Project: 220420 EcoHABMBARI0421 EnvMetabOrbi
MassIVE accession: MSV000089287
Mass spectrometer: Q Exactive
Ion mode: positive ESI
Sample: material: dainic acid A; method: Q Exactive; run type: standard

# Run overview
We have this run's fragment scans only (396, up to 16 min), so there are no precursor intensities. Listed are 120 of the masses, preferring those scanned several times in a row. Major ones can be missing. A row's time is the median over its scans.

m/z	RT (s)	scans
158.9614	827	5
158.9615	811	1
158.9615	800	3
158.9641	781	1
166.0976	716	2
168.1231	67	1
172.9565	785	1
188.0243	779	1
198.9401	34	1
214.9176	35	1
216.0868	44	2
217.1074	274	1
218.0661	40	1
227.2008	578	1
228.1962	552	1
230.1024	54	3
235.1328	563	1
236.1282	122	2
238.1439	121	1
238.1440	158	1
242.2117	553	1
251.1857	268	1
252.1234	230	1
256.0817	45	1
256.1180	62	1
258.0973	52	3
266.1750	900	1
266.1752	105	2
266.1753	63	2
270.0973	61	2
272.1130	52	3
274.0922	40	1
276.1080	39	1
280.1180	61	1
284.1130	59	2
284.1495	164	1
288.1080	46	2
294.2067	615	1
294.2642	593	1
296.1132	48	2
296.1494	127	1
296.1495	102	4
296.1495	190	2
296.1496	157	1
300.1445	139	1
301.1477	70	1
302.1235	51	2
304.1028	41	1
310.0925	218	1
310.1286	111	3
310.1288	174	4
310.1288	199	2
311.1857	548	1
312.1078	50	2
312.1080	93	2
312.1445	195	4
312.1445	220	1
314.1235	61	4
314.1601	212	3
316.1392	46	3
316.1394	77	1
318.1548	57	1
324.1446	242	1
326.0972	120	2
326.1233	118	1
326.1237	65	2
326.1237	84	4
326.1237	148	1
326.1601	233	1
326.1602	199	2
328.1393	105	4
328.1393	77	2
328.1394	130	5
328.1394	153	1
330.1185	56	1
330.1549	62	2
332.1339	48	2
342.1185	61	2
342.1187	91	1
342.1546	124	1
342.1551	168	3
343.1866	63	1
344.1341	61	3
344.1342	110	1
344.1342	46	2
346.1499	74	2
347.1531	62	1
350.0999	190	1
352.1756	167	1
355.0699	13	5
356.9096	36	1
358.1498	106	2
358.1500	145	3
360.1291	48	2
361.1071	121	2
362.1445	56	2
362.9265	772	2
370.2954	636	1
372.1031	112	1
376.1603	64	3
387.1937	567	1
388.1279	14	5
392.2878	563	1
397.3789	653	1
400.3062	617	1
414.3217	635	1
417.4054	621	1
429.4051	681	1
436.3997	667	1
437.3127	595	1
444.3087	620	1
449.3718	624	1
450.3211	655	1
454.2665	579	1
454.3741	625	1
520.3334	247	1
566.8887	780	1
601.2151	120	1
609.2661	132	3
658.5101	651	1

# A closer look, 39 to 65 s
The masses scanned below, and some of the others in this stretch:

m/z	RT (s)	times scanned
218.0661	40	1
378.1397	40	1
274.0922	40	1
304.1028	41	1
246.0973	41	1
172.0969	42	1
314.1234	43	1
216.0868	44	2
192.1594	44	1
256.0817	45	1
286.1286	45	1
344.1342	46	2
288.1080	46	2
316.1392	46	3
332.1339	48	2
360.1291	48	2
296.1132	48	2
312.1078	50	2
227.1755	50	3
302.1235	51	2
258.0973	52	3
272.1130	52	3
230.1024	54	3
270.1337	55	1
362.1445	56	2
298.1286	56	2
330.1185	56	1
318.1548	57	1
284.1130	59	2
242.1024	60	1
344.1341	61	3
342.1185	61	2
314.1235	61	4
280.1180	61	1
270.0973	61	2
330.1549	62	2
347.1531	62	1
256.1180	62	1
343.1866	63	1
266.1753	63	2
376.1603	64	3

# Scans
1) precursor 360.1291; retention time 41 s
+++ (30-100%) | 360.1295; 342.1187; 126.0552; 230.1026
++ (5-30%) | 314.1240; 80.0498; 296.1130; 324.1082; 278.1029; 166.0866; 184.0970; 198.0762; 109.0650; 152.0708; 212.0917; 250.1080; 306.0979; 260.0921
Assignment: Composition C15H22NO9+; not identified further. Likely class: Carboxylic acids and derivatives.
Peaks:
- 80.0498 C5H6N+
- 109.0650 C7H9O+
- 126.0552 C6H8NO2+
- 152.0708 C8H10NO2+
- 166.0866 C9H12NO2+
- 184.0970 C9H14NO3+
- 198.0762 C9H12NO4+
- 212.0917 C10H14NO4+
- 230.1026 C10H16NO5+
- 250.1080 C13H16NO4+
- 260.0921 C14H14NO4+
- 278.1029 C14H16NO5+
- 296.1130 C14H18NO6+ loss of CH2O2 + H2O
- 306.0979 C15H16NO6+ loss of 3 H2O
- 314.1240 C14H20NO7+ loss of CH2O2
- 324.1082 C15H18NO7+ loss of 2 H2O
- 342.1187 C15H20NO8+ loss of H2O
- 360.1295 precursor

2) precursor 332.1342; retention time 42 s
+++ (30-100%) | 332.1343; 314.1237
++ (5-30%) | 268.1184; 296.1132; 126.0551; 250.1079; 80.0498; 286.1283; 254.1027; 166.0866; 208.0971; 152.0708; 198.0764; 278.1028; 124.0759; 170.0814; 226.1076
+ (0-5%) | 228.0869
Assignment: Ion C14H22NO8+, likely [M+H]+ of C14H21NO8; structure open. Likely class: Carboxylic acids and derivatives.
Peaks:
- 80.0498 C5H6N+
- 124.0759 C7H10NO+
- 126.0551 C6H8NO2+
- 152.0708 C8H10NO2+
- 166.0866 C9H12NO2+
- 170.0814 C8H12NO3+
- 198.0764 C9H12NO4+
- 208.0971 C11H14NO3+
- 226.1076 C11H16NO4+
- 228.0869 C10H14NO5+
- 250.1079 C13H16NO4+
- 254.1027 C12H16NO5+ loss of C2H6O3
- 268.1184 C13H18NO5+ loss of CH2O2 + H2O
- 278.1028 C14H16NO5+ loss of 3 H2O
- 286.1283 C13H20NO6+ loss of CH2O2
- 296.1132 C14H18NO6+ loss of 2 H2O
- 314.1237 C14H20NO7+ loss of H2O
- 332.1343 precursor

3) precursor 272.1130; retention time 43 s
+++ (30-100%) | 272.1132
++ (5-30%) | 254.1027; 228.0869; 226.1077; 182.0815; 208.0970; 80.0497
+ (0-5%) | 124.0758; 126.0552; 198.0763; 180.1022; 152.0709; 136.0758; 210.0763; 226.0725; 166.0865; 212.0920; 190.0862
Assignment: Ion C12H18NO6+, likely [M+H]+ of C12H17NO6; structure open. Likely class: Carboxylic acids and derivatives.
Peaks:
- 80.0497 C5H6N+
- 124.0758 C7H10NO+
- 126.0552 C6H8NO2+
- 136.0758 C8H10NO+
- 152.0709 C8H10NO2+
- 166.0865 C9H12NO2+
- 180.1022 C10H14NO2+ loss of C2H4O4
- 182.0815 C9H12NO3+ loss of C3H6O3
- 190.0862 C11H12NO2+
- 198.0763 C9H12NO4+ loss of C3H6O2
- 208.0970 C11H14NO3+ loss of CH2O2 + H2O
- 210.0763 C10H12NO4+ loss of C2H6O2
- 212.0920 C10H14NO4+ loss of C2H4O2
- 226.1077 C11H16NO4+ loss of CH2O2
- 228.0869 C10H14NO5+ loss of C2H4O
- 254.1027 C12H16NO5+ loss of H2O
- 272.1132 precursor

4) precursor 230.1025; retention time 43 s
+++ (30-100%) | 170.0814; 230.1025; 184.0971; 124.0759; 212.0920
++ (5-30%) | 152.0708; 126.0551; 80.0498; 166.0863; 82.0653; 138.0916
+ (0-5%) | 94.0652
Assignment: Composition C10H16NO5+; not identified further. Likely class: Carboxylic acids and derivatives.
Peaks:
- 80.0498 C5H6N+
- 82.0653 C5H8N+
- 94.0652 C6H8N+
- 124.0759 C7H10NO+
- 126.0551 C6H8NO2+
- 138.0916 C8H12NO+ loss of C2H4O4
- 152.0708 C8H10NO2+ loss of C2H6O3
- 166.0863 C9H12NO2+ loss of CH2O2 + H2O
- 170.0814 C8H12NO3+ loss of C2H4O2
- 184.0971 C9H14NO3+ loss of CH2O2
- 212.0920 C10H14NO4+ loss of H2O
- 230.1025 precursor

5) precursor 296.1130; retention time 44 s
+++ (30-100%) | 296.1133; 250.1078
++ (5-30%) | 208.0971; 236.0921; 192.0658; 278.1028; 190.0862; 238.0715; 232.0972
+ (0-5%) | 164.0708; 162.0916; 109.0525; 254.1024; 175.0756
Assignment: Elutes with scan 2, and the two masses fit one molecule, C14H21NO8, as [M+H]+ there and [M+H-2H2O]+ here. That would make the ion C14H18NO6+.
Peaks:
- 162.0916 C10H12NO+
- 164.0708 C9H10NO2+
- 190.0862 C11H12NO2+
- 192.0658 C10H10NO3+
- 208.0971 C11H14NO3+ loss of C3H4O3
- 232.0972 C13H14NO3+ loss of CH2O2 + H2O
- 236.0921 C12H14NO4+ loss of C2H4O2
- 238.0715 C11H12NO5+ loss of C3H6O
- 250.1078 C13H16NO4+ loss of CH2O2
- 278.1028 C14H16NO5+ loss of H2O
- 296.1133 precursor

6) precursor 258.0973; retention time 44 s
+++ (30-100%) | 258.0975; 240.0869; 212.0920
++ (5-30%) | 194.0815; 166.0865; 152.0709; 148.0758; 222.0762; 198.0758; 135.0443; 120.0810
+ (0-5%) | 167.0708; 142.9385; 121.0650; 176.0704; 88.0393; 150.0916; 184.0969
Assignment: Composition C11H16NO6+; not identified further. Likely class: Carboxylic acids and derivatives.
Peaks:
- 88.0393 C3H6NO2+
- 120.0810 C8H10N+
- 121.0650 C8H9O+
- 135.0443 C8H7O2+
- 148.0758 C9H10NO+
- 150.0916 C9H12NO+
- 152.0709 C8H10NO2+
- 166.0865 C9H12NO2+ loss of C2H4O4
- 167.0708 C9H11O3+ loss of C2H5NO3
- 176.0704 C10H10NO2+
- 184.0969 C9H14NO3+ loss of C2H2O3
- 194.0815 C10H12NO3+ loss of CH2O2 + H2O
- 198.0758 C9H12NO4+ loss of C2H4O2
- 212.0920 C10H14NO4+ loss of CH2O2
- 222.0762 C11H12NO4+ loss of 2 H2O
- 240.0869 C11H14NO5+ loss of H2O
- 258.0975 precursor

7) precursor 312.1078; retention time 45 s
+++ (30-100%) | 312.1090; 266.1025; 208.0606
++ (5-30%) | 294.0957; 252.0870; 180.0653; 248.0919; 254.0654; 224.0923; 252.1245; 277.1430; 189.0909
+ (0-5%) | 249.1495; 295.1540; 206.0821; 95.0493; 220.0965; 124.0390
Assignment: Ion C14H18NO7+, likely [M+H]+ of C14H17NO7; structure open. Likely class: Carboxylic acids and derivatives.
Peaks:
- 95.0493 C6H7O+
- 124.0390 C6H6NO2+
- 180.0653 C9H10NO3+
- 189.0909 C12H13O2+
- 206.0821 C11H12NO3+
- 208.0606 C10H10NO4+
- 220.0965 C12H14NO3+ loss of C2H4O4
- 224.0923 C11H14NO4+ loss of C3H4O3
- 248.0919 C13H14NO4+ loss of CH2O2 + H2O
- 252.0870 C12H14NO5+ loss of C2H4O2
- 254.0654 C11H12NO6+ loss of C3H6O
- 266.1025 C13H16NO5+ loss of CH2O2
- 312.1090 precursor

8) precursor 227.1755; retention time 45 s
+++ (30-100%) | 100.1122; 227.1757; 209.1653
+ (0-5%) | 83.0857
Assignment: Composition C12H23N2O2+; not identified further.
Peaks:
- 83.0857 C6H11+
- 100.1122 C6H14N+
- 209.1653 C12H21N2O+ loss of H2O
- 227.1757 precursor

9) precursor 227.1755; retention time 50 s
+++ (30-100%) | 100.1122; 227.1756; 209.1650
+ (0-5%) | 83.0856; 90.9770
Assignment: Composition C12H23N2O2+; not identified further.
Peaks:
- 100.1122 C6H14N+
- 209.1650 C12H21N2O+ loss of H2O
- 227.1756 precursor

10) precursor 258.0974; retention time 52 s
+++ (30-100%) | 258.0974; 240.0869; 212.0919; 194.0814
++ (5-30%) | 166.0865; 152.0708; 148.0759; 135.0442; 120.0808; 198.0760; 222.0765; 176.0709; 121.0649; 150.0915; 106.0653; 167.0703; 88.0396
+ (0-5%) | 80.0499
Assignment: Ion C11H16NO6+, likely [M+H]+ of C11H15NO6; structure open. Likely class: Carboxylic acids and derivatives.
Peaks:
- 80.0499 C5H6N+
- 88.0396 C3H6NO2+
- 106.0653 C7H8N+
- 120.0808 C8H10N+
- 121.0649 C8H9O+
- 135.0442 C8H7O2+
- 148.0759 C9H10NO+
- 150.0915 C9H12NO+
- 152.0708 C8H10NO2+
- 166.0865 C9H12NO2+ loss of C2H4O4
- 167.0703 C9H11O3+ loss of C2H5NO3
- 176.0709 C10H10NO2+
- 194.0814 C10H12NO3+ loss of CH2O2 + H2O
- 198.0760 C9H12NO4+ loss of C2H4O2
- 212.0919 C10H14NO4+ loss of CH2O2
- 222.0765 C11H12NO4+ loss of 2 H2O
- 240.0869 C11H14NO5+ loss of H2O
- 258.0974 precursor

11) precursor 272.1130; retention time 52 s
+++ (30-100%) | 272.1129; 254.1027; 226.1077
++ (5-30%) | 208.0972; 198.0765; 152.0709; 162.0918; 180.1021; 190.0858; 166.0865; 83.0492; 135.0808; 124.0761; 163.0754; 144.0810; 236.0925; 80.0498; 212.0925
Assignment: Ion C12H18NO6+, likely [M+H]+ of C12H17NO6; structure open. Likely class: Carboxylic acids and derivatives.
Peaks:
- 80.0498 C5H6N+
- 83.0492 C5H7O+
- 124.0761 C7H10NO+
- 135.0808 C9H11O+
- 144.0810 C10H10N+
- 152.0709 C8H10NO2+
- 162.0918 C10H12NO+
- 163.0754 C10H11O2+
- 166.0865 C9H12NO2+
- 180.1021 C10H14NO2+ loss of C2H4O4
- 190.0858 C11H12NO2+
- 198.0765 C9H12NO4+ loss of C3H6O2
- 208.0972 C11H14NO3+ loss of CH2O2 + H2O
- 212.0925 C10H14NO4+ loss of C2H4O2
- 226.1077 C11H16NO4+ loss of CH2O2
- 236.0925 C12H14NO4+ loss of 2 H2O
- 254.1027 C12H16NO5+ loss of H2O
- 272.1129 precursor

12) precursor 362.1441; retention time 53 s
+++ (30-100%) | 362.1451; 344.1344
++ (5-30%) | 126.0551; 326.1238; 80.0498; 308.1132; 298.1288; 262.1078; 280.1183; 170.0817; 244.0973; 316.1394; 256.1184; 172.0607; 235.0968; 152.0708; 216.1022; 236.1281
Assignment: Composition C15H24NO9+; not identified further. Likely class: Carboxylic acids and derivatives.
Peaks:
- 80.0498 C5H6N+
- 126.0551 C6H8NO2+
- 152.0708 C8H10NO2+
- 170.0817 C8H12NO3+
- 172.0607 C7H10NO4+
- 216.1022 C13H14NO2+
- 235.0968 C13H15O4+
- 236.1281 C13H18NO3+
- 244.0973 C14H14NO3+
- 256.1184 C12H18NO5+
- 262.1078 C14H16NO4+
- 280.1183 C14H18NO5+
- 298.1288 C14H20NO6+ loss of CH2O2 + H2O
- 308.1132 C15H18NO6+ loss of 3 H2O
- 316.1394 C14H22NO7+ loss of CH2O2
- 326.1238 C15H20NO7+ loss of 2 H2O
- 344.1344 C15H22NO8+ loss of H2O
- 362.1451 precursor

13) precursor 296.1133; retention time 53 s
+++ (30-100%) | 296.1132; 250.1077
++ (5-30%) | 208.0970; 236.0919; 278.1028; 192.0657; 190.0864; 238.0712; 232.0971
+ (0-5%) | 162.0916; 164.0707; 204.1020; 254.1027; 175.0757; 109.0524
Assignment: Appears at about the same time as scan 2, and together they fit one molecule, C14H21NO8, as [M+H]+ there and [M+H-2H2O]+ here. So this ion is probably C14H18NO6+.
Peaks:
- 162.0916 C10H12NO+
- 164.0707 C9H10NO2+
- 190.0864 C11H12NO2+
- 192.0657 C10H10NO3+
- 204.1020 C12H14NO2+ loss of C2H4O4
- 208.0970 C11H14NO3+ loss of C3H4O3
- 232.0971 C13H14NO3+ loss of CH2O2 + H2O
- 236.0919 C12H14NO4+ loss of C2H4O2
- 238.0712 C11H12NO5+ loss of C3H6O
- 250.1077 C13H16NO4+ loss of CH2O2
- 278.1028 C14H16NO5+ loss of H2O
- 296.1132 precursor

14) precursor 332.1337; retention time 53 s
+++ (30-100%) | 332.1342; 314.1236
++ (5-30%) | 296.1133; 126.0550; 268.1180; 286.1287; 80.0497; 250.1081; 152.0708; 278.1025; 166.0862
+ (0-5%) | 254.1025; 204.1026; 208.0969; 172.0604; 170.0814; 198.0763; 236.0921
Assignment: Ion C14H22NO8+, likely [M+H]+ of C14H21NO8; structure open. Likely class: Carboxylic acids and derivatives.
Peaks:
- 80.0497 C5H6N+
- 126.0550 C6H8NO2+
- 152.0708 C8H10NO2+
- 166.0862 C9H12NO2+
- 170.0814 C8H12NO3+
- 172.0604 C7H10NO4+
- 198.0763 C9H12NO4+
- 204.1026 C12H14NO2+
- 208.0969 C11H14NO3+
- 236.0921 C12H14NO4+
- 250.1081 C13H16NO4+
- 254.1025 C12H16NO5+ loss of C2H6O3
- 268.1180 C13H18NO5+ loss of CH2O2 + H2O
- 278.1025 C14H16NO5+ loss of 3 H2O
- 286.1287 C13H20NO6+ loss of CH2O2
- 296.1133 C14H18NO6+ loss of 2 H2O
- 314.1236 C14H20NO7+ loss of H2O
- 332.1342 precursor

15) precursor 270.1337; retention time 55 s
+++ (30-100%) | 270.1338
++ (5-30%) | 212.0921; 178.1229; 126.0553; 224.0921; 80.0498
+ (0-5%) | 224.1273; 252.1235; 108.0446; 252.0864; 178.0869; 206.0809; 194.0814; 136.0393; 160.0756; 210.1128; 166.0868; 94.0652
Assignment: Composition C13H20NO5+; not identified further.
Peaks:
- 80.0498 C5H6N+
- 94.0652 C6H8N+
- 108.0446 C6H6NO+
- 126.0553 C6H8NO2+
- 136.0393 C7H6NO2+
- 160.0756 C10H10NO+
- 166.0868 C9H12NO2+
- 178.0869 C10H12NO2+ loss of C3H8O3
- 178.1229 C11H16NO+ loss of C2H4O4
- 194.0814 C10H12NO3+ loss of C3H8O2
- 206.0809 C11H12NO3+
- 210.1128 C11H16NO3+ loss of C2H4O2
- 212.0921 C10H14NO4+ loss of C3H6O
- 224.0921 C11H14NO4+ loss of C2H6O
- 252.1235 C13H18NO4+ loss of H2O
- 270.1338 precursor

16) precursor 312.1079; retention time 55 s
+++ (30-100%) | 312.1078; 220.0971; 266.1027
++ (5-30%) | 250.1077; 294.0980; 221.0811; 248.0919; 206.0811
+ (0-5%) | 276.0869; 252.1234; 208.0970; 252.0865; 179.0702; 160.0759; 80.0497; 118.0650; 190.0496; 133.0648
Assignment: Composition C14H18NO7+; not identified further.
Peaks:
- 80.0497 C5H6N+
- 160.0759 C10H10NO+
- 179.0702 C10H11O3+
- 206.0811 C11H12NO3+
- 208.0970 C11H14NO3+
- 220.0971 C12H14NO3+ loss of C2H4O4
- 221.0811 C12H13O4+ loss of C2H5NO3
- 248.0919 C13H14NO4+ loss of CH2O2 + H2O
- 250.1077 C13H16NO4+ loss of CH2O3
- 252.0865 C12H14NO5+ loss of C2H4O2
- 266.1027 C13H16NO5+ loss of CH2O2
- 276.0869 C14H14NO5+ loss of 2 H2O
- 294.0980 C14H16NO6+ loss of H2O
- 312.1078 precursor

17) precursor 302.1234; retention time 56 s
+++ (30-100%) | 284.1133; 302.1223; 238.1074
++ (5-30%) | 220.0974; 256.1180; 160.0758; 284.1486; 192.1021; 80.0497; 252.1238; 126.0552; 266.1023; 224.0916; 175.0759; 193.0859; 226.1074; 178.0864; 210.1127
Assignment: Ion C13H20NO7+, likely [M+H]+ of C13H19NO7; structure open.
Peaks:
- 80.0497 C5H6N+
- 126.0552 C6H8NO2+
- 160.0758 C10H10NO+
- 175.0759 C11H11O2+
- 178.0864 C10H12NO2+
- 192.1021 C11H14NO2+
- 193.0859 C11H13O3+
- 210.1127 C11H16NO3+ loss of C2H4O4
- 220.0974 C12H14NO3+
- 224.0916 C11H14NO4+ loss of C2H6O3
- 226.1074 C11H16NO4+ loss of C2H4O3
- 238.1074 C12H16NO4+ loss of CH2O2 + H2O
- 256.1180 C12H18NO5+ loss of CH2O2
- 266.1023 C13H16NO5+ loss of 2 H2O
- 284.1133 C13H18NO6+ loss of H2O
- 302.1223 precursor

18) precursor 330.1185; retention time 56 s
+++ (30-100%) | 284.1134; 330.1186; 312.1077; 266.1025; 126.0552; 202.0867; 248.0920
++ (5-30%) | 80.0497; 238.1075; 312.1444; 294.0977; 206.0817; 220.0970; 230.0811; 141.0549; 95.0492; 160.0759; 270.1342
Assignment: Ion C14H20NO8+, likely [M+H]+ of C14H19NO8; structure open. Likely class: Carboxylic acids and derivatives.
Peaks:
- 80.0497 C5H6N+
- 95.0492 C6H7O+
- 126.0552 C6H8NO2+
- 141.0549 C7H9O3+
- 160.0759 C10H10NO+
- 202.0867 C12H12NO2+
- 206.0817 C11H12NO3+
- 220.0970 C12H14NO3+
- 230.0811 C13H12NO3+
- 238.1075 C12H16NO4+ loss of C2H4O4
- 248.0920 C13H14NO4+
- 266.1025 C13H16NO5+ loss of CH2O2 + H2O
- 284.1134 C13H18NO6+ loss of CH2O2
- 294.0977 C14H16NO6+ loss of 2 H2O
- 312.1077 C14H18NO7+ loss of H2O
- 330.1186 precursor

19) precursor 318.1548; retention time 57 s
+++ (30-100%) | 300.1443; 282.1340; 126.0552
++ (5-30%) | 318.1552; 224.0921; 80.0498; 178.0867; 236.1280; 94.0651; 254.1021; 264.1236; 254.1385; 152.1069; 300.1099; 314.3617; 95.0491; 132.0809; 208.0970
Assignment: Ion C14H24NO7+, likely [M+H]+ of C14H23NO7; structure open.
Peaks:
- 80.0498 C5H6N+
- 94.0651 C6H8N+
- 95.0491 C6H7O+
- 126.0552 C6H8NO2+
- 132.0809 C9H10N+
- 152.1069 C9H14NO+
- 208.0970 C11H14NO3+
- 224.0921 C11H14NO4+
- 236.1280 C13H18NO3+
- 254.1021 C12H16NO5+
- 254.1385 C13H20NO4+ loss of CH2O2 + H2O
- 264.1236 C14H18NO4+ loss of 3 H2O
- 282.1340 C14H20NO5+ loss of 2 H2O
- 300.1443 C14H22NO6+ loss of H2O
- 318.1552 precursor

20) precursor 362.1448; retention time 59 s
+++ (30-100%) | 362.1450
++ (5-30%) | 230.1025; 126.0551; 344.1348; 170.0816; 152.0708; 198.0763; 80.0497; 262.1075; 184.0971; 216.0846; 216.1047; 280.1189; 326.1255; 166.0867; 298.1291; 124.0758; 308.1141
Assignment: Composition C15H24NO9+; not identified further. Likely class: Carboxylic acids and derivatives.
Peaks:
- 80.0497 C5H6N+
- 124.0758 C7H10NO+
- 126.0551 C6H8NO2+
- 152.0708 C8H10NO2+
- 166.0867 C9H12NO2+
- 170.0816 C8H12NO3+
- 184.0971 C9H14NO3+
- 198.0763 C9H12NO4+
- 230.1025 C10H16NO5+
- 262.1075 C14H16NO4+
- 280.1189 C14H18NO5+
- 298.1291 C14H20NO6+ loss of CH2O2 + H2O
- 308.1141 C15H18NO6+ loss of 3 H2O
- 344.1348 C15H22NO8+ loss of H2O
- 362.1450 precursor

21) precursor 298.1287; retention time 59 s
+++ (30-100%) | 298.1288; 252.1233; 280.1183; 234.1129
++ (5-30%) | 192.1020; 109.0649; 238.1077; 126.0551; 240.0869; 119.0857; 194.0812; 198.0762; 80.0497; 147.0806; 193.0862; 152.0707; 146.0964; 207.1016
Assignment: Composition C14H20NO6+; not identified further. Likely class: Carboxylic acids and derivatives.
Peaks:
- 80.0497 C5H6N+
- 109.0649 C7H9O+
- 119.0857 C9H11+
- 126.0551 C6H8NO2+
- 146.0964 C10H12N+
- 147.0806 C10H11O+
- 152.0707 C8H10NO2+
- 192.1020 C11H14NO2+
- 193.0862 C11H13O3+
- 194.0812 C10H12NO3+
- 198.0762 C9H12NO4+
- 207.1016 C12H15O3+ loss of C2H5NO3
- 234.1129 C13H16NO3+ loss of CH2O2 + H2O
- 238.1077 C12H16NO4+ loss of C2H4O2
- 240.0869 C11H14NO5+ loss of C3H6O
- 252.1233 C13H18NO4+ loss of CH2O2
- 280.1183 C14H18NO5+ loss of H2O
- 298.1288 precursor

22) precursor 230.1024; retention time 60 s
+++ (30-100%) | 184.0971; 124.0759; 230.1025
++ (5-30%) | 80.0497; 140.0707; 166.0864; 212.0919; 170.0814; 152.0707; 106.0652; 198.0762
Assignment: Composition C10H16NO5+; not identified further. Likely class: Carboxylic acids and derivatives.
Peaks:
- 80.0497 C5H6N+
- 106.0652 C7H8N+
- 124.0759 C7H10NO+
- 140.0707 C7H10NO2+ loss of C3H6O3
- 152.0707 C8H10NO2+ loss of C2H6O3
- 166.0864 C9H12NO2+ loss of CH2O2 + H2O
- 170.0814 C8H12NO3+ loss of C2H4O2
- 184.0971 C9H14NO3+ loss of CH2O2
- 198.0762 C9H12NO4+ loss of CH4O
- 212.0919 C10H14NO4+ loss of H2O
- 230.1025 precursor

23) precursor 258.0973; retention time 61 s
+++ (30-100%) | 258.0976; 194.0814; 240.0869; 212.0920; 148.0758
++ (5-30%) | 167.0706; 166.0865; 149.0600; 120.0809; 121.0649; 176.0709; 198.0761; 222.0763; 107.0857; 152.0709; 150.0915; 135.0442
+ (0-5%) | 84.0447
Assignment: Ion C11H16NO6+, likely [M+H]+ of C11H15NO6; structure open. Likely class: Carboxylic acids and derivatives.
Peaks:
- 84.0447 C4H6NO+
- 107.0857 C8H11+
- 120.0809 C8H10N+
- 121.0649 C8H9O+
- 135.0442 C8H7O2+
- 148.0758 C9H10NO+
- 149.0600 C9H9O2+
- 150.0915 C9H12NO+
- 152.0709 C8H10NO2+
- 166.0865 C9H12NO2+ loss of C2H4O4
- 167.0706 C9H11O3+ loss of C2H5NO3
- 176.0709 C10H10NO2+
- 194.0814 C10H12NO3+ loss of CH2O2 + H2O
- 198.0761 C9H12NO4+ loss of C2H4O2
- 212.0920 C10H14NO4+ loss of CH2O2
- 222.0763 C11H12NO4+ loss of 2 H2O
- 240.0869 C11H14NO5+ loss of H2O
- 258.0976 precursor

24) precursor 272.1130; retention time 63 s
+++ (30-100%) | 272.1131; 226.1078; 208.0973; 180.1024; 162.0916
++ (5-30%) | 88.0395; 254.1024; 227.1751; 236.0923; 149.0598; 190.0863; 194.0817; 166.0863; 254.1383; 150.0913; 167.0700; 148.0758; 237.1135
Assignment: Composition C12H18NO6+; not identified further. Likely class: Carboxylic acids and derivatives.
Peaks:
- 88.0395 C3H6NO2+
- 148.0758 C9H10NO+
- 149.0598 C9H9O2+
- 150.0913 C9H12NO+
- 162.0916 C10H12NO+
- 166.0863 C9H12NO2+
- 167.0700 C9H11O3+
- 180.1024 C10H14NO2+ loss of C2H4O4
- 190.0863 C11H12NO2+
- 194.0817 C10H12NO3+ loss of C2H6O3
- 208.0973 C11H14NO3+ loss of CH2O2 + H2O
- 226.1078 C11H16NO4+ loss of CH2O2
- 236.0923 C12H14NO4+ loss of 2 H2O
- 254.1024 C12H16NO5+ loss of H2O
- 272.1131 precursor

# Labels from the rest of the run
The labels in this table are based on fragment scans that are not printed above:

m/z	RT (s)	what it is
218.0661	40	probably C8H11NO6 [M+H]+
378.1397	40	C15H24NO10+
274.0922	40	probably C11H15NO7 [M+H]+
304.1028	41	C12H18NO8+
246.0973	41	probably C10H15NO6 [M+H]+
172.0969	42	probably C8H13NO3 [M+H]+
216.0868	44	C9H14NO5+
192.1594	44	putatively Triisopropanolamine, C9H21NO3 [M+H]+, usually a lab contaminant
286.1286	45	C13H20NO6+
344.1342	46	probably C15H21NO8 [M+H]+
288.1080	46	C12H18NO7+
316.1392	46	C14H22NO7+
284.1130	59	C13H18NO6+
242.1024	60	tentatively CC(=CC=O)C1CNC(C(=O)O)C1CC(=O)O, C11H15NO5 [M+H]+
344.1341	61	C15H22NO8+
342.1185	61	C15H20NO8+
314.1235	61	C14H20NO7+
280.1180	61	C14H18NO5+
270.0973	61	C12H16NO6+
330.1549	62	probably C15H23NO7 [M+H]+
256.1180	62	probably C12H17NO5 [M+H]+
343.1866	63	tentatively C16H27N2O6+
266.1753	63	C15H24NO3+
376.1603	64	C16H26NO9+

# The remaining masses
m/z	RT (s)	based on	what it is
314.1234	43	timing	probably [M+H-H2O]+ of the molecule that gives 332.1339 (C14H21NO8)
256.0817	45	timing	probably [M+H-H2O]+ of the molecule that gives 274.0922 (C11H15NO7)
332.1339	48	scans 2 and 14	probably C14H21NO8 [M+H]+
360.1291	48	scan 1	C15H22NO9+
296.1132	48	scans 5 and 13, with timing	probably [M+H-2H2O]+ of the molecule that gives 332.1339 (C14H21NO8)
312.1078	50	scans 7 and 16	probably C14H17NO7 [M+H]+
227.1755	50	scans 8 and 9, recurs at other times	C12H23N2O2+ (perhaps background, or a peak's tail)
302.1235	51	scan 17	probably C13H19NO7 [M+H]+
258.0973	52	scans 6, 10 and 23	probably C11H15NO6 [M+H]+
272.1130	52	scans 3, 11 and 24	probably C12H17NO6 [M+H]+
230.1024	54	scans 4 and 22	C10H16NO5+
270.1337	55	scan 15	C13H20NO5+
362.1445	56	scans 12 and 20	C15H24NO9+
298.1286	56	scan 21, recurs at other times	C14H20NO6+ (perhaps background, or a peak's tail)
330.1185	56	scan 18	probably C14H19NO8 [M+H]+
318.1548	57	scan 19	probably C14H23NO7 [M+H]+
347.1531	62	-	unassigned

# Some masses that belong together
- At 40 s, 2 masses probably come from one molecule, C11H15NO7: 274.0922 [M+H]+ and 256.0817 [M+H-H2O]+.
- At 48 s, 3 masses probably come from one molecule, C14H21NO8: 332.1339 [M+H]+, 314.1234 [M+H-H2O]+ and 296.1132 [M+H-2H2O]+.